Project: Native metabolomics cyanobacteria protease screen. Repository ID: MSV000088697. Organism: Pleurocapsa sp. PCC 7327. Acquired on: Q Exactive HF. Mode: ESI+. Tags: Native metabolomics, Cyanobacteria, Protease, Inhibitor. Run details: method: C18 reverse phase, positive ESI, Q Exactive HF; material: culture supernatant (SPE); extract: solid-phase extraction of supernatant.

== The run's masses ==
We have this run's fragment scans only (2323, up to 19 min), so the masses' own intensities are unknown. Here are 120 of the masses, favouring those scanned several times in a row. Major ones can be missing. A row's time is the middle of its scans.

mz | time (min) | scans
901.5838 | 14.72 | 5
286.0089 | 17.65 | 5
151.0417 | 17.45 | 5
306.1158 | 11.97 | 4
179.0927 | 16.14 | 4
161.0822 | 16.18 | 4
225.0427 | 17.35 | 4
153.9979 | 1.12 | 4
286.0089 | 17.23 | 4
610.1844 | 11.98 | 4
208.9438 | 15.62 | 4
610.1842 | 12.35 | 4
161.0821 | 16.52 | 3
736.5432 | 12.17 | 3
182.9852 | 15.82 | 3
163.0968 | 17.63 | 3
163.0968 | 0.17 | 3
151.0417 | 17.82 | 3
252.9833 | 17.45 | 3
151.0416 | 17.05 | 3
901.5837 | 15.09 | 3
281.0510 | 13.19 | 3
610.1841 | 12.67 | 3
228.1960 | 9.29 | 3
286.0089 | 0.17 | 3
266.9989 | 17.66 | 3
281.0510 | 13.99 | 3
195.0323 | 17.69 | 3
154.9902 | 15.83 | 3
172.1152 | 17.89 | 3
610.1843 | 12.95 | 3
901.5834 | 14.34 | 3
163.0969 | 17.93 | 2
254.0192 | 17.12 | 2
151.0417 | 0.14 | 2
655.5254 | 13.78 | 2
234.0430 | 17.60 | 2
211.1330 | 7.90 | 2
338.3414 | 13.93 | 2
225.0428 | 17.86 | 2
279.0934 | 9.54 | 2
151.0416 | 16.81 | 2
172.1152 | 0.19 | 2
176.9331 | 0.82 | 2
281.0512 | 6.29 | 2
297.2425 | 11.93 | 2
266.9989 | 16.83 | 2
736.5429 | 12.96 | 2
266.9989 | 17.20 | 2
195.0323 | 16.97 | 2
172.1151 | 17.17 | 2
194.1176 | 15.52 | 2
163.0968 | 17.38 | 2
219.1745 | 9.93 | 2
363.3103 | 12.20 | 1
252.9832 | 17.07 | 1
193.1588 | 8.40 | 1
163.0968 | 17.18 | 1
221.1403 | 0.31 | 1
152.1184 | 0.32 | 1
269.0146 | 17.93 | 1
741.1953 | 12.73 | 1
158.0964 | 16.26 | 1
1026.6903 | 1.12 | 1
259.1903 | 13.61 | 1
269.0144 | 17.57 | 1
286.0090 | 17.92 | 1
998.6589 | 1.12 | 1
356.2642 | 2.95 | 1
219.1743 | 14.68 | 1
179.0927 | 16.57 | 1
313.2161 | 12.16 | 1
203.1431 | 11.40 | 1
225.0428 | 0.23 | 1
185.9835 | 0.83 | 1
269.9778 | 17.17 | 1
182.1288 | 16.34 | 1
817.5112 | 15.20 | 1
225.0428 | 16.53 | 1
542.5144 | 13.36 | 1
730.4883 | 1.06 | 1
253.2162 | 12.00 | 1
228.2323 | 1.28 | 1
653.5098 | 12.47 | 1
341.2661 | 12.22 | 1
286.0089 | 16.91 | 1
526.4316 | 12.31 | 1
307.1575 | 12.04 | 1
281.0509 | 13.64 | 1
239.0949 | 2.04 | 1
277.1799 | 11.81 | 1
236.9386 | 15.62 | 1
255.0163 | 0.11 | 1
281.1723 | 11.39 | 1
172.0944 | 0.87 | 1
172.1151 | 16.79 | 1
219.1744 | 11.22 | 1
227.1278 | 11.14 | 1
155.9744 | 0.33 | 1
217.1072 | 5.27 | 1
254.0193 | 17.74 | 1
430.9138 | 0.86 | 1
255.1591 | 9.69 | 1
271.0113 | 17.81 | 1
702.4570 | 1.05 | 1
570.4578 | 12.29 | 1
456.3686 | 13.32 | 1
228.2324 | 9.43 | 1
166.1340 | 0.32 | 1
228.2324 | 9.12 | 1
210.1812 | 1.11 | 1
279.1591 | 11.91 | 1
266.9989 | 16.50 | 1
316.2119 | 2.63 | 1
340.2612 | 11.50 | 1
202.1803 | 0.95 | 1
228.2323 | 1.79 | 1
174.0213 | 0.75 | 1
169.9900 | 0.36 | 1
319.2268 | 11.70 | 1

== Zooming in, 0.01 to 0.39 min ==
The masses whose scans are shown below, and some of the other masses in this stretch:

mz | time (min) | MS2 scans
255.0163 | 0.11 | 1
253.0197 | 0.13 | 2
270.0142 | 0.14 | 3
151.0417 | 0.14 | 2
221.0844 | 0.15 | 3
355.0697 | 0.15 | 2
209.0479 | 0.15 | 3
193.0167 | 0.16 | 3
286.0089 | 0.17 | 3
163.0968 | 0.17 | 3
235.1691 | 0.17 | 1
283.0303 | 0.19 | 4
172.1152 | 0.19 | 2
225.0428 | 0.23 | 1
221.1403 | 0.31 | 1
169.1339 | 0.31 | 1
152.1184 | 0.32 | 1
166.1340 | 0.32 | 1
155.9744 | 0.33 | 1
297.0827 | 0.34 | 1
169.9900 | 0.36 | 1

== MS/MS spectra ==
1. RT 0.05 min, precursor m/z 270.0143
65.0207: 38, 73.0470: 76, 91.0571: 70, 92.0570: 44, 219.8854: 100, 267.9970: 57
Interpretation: Reads as magnesium adduct ion (MgC14H7O3Na+). This scan alone may not settle the call. (p = 0.94)

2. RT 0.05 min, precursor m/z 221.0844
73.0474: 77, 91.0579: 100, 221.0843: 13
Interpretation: Likely metal adduct ion. (p = 0.97)

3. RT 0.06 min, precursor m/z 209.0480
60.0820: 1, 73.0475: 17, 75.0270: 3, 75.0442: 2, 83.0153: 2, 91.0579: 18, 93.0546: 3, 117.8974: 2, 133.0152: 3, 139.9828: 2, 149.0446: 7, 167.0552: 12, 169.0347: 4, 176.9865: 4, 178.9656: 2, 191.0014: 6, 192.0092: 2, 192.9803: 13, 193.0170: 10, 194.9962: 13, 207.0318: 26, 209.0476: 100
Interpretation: Likely siloxane background ion. (p = 0.95)

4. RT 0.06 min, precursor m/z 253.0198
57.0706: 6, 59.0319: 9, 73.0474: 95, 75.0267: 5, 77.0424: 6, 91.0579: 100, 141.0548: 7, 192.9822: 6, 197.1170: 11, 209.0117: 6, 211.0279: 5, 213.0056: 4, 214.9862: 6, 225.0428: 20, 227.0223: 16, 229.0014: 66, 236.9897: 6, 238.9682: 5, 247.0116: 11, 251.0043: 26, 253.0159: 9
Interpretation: Reads as iron adduct ion (FeC7H17O4S+). (p = 0.92)

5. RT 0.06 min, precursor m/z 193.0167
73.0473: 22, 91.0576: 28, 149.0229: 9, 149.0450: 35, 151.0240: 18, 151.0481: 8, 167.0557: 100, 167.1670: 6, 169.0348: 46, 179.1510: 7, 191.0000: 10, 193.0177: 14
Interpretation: Likely siloxane background ion. (p = 0.95)

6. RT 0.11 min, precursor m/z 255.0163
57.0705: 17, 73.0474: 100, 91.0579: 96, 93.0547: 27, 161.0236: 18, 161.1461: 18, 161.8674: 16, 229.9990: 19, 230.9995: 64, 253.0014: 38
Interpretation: By mass alone: 93.0547 C3H9O3+, 57.0705 C4H9+. Formula: undetermined. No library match.

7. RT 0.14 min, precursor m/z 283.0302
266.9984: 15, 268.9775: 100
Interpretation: Likely inorganic or metal-containing ion. (p = 0.80)

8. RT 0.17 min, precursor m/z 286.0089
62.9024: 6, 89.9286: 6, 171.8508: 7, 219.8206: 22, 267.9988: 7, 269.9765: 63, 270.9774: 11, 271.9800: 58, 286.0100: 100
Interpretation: Likely inorganic or metal-containing ion. This scan alone may not settle the call. (p = 0.78)

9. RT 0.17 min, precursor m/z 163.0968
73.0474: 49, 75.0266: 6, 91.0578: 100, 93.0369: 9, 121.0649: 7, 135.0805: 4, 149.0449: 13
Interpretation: Formula: undetermined. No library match.

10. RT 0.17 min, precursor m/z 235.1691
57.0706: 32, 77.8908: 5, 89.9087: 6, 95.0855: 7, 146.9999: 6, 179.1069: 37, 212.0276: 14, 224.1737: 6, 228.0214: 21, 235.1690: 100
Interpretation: Tentatively 3,5-Ditert-butyl-4-hydroxybenzaldehyde, CC(C)(C)c1cc(C=O)cc(C(C)(C)C)c1O (C15H22O2, [M+H]+). This scan alone may not settle the call. (p = 0.57).
Assigned peaks:
  57.0706 C4H9+
  95.0855 C7H11+
  179.1069 C11H15O2+
  235.1690 C15H23O2+ precursor
Structure candidates for C15H22O2 [M+H]+, most likely first:
  3,5-Ditert-butyl-4-hydroxybenzaldehyde, CC(C)(C)c1cc(C=O)cc(C(C)(C)C)c1O 57%
  3,5-Di-tert-butylsalicylaldehyde, CC(C)(C)c1cc(C=O)c(O)c(C(C)(C)C)c1 9%
  none of these 34%

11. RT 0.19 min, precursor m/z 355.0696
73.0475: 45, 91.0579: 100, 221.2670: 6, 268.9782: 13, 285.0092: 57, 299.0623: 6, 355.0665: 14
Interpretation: Likely siloxane background ion. (p = 0.95)

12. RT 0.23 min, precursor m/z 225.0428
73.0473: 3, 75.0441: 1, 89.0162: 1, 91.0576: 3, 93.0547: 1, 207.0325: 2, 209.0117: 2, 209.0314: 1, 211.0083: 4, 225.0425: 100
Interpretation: Precursor loses H2O to 207.0325. By mass alone: 93.0547 C3H9O3+, 75.0441 C3H7O2+. Formula: undetermined. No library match.

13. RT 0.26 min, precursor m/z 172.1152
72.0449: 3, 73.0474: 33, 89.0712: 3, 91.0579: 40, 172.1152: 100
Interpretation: Formula: undetermined. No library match.

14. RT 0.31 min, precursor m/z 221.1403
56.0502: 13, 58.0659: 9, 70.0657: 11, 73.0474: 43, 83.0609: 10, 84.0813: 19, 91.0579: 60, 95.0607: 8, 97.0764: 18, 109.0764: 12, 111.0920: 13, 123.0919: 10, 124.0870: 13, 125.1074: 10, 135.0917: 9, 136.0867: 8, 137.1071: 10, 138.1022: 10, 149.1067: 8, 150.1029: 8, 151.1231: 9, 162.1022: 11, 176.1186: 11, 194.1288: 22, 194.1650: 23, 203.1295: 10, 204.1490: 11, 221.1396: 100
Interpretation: Precursor loses H2O to 203.1295, HCN to 194.1288, CH3NO to 176.1186. By mass alone: 151.1231 C9H15N2+, 150.1029 C8H12N3+, 135.0917 C8H11N2+, 125.1074 C7H13N2+, 124.0870 C6H10N3+, 123.0919 C7H11N2+, 111.0920 C6H11N2+, 109.0764 C6H9N2+, 97.0764 C5H9N2+, 95.0607 C5H7N2+, 84.0813 C5H10N+, 83.0609 C4H7N2+, 70.0657 C4H8N+, 56.0502 C3H6N+. Formula: undetermined. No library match.

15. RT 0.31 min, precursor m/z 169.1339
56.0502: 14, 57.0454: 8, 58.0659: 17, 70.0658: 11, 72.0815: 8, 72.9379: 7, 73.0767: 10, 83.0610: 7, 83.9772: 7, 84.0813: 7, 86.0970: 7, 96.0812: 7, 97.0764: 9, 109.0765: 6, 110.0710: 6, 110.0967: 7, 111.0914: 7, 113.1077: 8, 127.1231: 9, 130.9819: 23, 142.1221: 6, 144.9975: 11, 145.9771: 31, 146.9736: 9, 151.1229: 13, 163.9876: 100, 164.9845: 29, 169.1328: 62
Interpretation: Best ion formula, uncertain: C9H17N2O+. Much of the strong signal is not assigned to this ion.

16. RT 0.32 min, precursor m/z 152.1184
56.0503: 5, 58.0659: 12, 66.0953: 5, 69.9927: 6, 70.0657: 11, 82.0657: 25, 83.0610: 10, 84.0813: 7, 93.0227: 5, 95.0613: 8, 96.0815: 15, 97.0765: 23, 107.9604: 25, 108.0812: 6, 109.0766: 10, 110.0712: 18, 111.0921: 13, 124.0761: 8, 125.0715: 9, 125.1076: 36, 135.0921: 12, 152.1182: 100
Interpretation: The ion is C8H14N3+. (p = 0.99).
Assigned peaks:
  56.0503 C3H6N+
  58.0659 C3H8N+
  70.0657 C4H8N+
  82.0657 C5H8N+
  83.0610 C4H7N2+
  84.0813 C5H10N+
  95.0613 C5H7N2+
  96.0815 C6H10N+
  97.0765 C5H9N2+
  108.0812 C7H10N+
  109.0766 C6H9N2+
  110.0712 C5H8N3+
  111.0921 C6H11N2+
  125.1076 C7H13N2+
  135.0921 C8H11N2+
  152.1182 C8H14N3+ precursor

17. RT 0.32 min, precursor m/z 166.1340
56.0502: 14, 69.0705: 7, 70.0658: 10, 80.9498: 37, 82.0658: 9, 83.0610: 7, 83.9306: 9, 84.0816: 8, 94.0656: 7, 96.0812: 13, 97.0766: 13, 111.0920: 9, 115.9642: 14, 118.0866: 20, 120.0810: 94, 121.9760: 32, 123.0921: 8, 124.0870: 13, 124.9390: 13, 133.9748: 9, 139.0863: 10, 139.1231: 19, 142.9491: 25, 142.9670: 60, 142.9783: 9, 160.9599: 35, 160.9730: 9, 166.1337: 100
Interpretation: Ion C9H16N3+, likely [M+H]+ of C9H15N3; structure open.

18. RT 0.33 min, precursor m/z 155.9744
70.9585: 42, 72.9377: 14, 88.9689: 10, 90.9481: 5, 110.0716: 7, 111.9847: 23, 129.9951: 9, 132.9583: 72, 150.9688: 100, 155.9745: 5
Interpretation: Likely inorganic or metal-containing ion. (p = 0.80)

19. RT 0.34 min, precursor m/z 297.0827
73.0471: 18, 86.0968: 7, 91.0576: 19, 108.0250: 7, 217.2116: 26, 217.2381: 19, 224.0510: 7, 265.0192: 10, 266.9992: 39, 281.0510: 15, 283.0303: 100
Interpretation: Reads as iron adduct ion (FeC10H25O4S+). (p = 0.68)

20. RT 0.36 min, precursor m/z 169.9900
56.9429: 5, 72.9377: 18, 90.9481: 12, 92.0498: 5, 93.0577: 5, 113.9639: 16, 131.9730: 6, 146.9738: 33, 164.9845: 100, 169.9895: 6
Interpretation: Likely inorganic or metal-containing ion. (p = 0.80)

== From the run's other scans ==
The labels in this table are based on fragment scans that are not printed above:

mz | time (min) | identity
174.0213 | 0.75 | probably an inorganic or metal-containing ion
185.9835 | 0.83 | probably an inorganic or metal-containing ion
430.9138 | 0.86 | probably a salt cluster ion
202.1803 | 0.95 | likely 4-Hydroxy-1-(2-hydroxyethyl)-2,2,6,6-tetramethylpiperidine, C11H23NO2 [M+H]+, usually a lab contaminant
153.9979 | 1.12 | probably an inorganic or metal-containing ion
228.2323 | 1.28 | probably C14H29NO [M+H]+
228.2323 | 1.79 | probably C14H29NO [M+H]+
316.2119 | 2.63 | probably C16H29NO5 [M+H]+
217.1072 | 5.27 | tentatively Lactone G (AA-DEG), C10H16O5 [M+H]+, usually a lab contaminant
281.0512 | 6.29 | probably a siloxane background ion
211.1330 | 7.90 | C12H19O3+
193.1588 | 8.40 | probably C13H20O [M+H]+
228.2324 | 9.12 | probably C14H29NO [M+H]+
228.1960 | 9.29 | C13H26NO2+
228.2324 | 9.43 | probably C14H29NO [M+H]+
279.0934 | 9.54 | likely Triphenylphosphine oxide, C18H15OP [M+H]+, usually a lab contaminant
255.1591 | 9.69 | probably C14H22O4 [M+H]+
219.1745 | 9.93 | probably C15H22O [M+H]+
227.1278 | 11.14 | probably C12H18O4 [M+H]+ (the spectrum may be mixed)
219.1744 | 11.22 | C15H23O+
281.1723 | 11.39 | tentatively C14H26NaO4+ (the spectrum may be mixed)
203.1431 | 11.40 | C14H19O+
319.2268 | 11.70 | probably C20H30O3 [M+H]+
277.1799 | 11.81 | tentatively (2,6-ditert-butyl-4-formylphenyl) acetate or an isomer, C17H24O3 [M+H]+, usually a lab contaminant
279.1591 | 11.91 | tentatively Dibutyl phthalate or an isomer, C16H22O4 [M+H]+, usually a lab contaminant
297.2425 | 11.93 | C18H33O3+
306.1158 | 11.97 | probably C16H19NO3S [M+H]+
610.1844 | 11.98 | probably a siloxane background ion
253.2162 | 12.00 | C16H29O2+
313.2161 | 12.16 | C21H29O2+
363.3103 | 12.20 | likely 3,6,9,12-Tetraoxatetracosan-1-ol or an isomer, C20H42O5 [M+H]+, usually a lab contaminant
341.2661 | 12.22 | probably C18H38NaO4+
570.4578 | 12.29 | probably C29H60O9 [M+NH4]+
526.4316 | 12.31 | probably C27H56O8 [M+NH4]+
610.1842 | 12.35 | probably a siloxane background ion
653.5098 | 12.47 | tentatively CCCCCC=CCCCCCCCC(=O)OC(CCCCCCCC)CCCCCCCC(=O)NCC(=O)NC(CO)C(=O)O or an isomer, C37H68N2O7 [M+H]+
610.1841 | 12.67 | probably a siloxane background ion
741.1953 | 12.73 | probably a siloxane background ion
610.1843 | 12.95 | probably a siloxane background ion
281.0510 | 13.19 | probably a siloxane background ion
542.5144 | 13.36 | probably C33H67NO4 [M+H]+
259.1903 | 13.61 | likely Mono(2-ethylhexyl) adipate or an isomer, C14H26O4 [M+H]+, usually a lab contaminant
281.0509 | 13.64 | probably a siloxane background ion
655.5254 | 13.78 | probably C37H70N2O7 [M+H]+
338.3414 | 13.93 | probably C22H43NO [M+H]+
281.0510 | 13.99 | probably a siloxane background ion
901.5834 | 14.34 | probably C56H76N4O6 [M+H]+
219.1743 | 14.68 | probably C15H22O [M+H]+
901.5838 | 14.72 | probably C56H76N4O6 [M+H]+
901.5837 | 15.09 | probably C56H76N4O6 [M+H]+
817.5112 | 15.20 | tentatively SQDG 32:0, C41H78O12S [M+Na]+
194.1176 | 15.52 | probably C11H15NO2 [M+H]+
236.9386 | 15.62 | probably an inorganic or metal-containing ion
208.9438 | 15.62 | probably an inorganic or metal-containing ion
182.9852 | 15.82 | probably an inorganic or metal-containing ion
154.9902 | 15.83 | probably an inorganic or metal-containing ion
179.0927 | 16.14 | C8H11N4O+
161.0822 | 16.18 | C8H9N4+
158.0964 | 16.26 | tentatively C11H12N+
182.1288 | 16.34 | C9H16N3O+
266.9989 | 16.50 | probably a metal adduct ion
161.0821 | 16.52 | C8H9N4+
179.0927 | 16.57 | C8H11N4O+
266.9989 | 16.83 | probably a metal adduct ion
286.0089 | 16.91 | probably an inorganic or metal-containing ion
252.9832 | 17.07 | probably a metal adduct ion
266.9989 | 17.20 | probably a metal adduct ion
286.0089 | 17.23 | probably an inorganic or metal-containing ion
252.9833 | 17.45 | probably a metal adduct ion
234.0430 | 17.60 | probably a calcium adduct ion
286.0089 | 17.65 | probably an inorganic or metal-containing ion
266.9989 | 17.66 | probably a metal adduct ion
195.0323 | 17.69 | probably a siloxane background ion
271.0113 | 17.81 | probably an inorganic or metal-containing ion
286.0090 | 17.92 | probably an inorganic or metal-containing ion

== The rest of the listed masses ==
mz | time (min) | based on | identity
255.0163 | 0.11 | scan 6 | not assigned
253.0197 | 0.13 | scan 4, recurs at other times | probably an iron adduct ion (perhaps background, or a peak's tail)
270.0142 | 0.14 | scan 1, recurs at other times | probably a magnesium adduct ion (perhaps background, or a peak's tail)
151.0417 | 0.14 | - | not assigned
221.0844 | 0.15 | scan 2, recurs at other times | probably a metal adduct ion (perhaps background, or a peak's tail)
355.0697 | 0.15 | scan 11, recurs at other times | probably a siloxane background ion (perhaps background, or a peak's tail)
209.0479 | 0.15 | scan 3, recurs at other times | probably a siloxane background ion (perhaps background, or a peak's tail)
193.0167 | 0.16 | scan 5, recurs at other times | probably a siloxane background ion (perhaps background, or a peak's tail)
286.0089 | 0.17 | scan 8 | probably an inorganic or metal-containing ion
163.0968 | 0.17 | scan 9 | not assigned
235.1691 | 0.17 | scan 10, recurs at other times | tentatively 3,5-Ditert-butyl-4-hydroxybenzaldehyde, C15H22O2 [M+H]+, usually a lab contaminant (perhaps background, or a peak's tail)
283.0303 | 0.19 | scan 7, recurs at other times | probably an inorganic or metal-containing ion (perhaps background, or a peak's tail)
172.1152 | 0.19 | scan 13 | not assigned
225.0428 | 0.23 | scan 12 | not assigned
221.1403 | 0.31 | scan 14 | not assigned
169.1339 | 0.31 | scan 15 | tentatively C9H17N2O+ (the spectrum may be mixed)
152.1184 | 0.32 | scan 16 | C8H14N3+
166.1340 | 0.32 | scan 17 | probably C9H15N3 [M+H]+
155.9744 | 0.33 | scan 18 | probably an inorganic or metal-containing ion
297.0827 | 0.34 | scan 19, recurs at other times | probably an iron adduct ion (perhaps background, or a peak's tail)
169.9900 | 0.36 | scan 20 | probably an inorganic or metal-containing ion
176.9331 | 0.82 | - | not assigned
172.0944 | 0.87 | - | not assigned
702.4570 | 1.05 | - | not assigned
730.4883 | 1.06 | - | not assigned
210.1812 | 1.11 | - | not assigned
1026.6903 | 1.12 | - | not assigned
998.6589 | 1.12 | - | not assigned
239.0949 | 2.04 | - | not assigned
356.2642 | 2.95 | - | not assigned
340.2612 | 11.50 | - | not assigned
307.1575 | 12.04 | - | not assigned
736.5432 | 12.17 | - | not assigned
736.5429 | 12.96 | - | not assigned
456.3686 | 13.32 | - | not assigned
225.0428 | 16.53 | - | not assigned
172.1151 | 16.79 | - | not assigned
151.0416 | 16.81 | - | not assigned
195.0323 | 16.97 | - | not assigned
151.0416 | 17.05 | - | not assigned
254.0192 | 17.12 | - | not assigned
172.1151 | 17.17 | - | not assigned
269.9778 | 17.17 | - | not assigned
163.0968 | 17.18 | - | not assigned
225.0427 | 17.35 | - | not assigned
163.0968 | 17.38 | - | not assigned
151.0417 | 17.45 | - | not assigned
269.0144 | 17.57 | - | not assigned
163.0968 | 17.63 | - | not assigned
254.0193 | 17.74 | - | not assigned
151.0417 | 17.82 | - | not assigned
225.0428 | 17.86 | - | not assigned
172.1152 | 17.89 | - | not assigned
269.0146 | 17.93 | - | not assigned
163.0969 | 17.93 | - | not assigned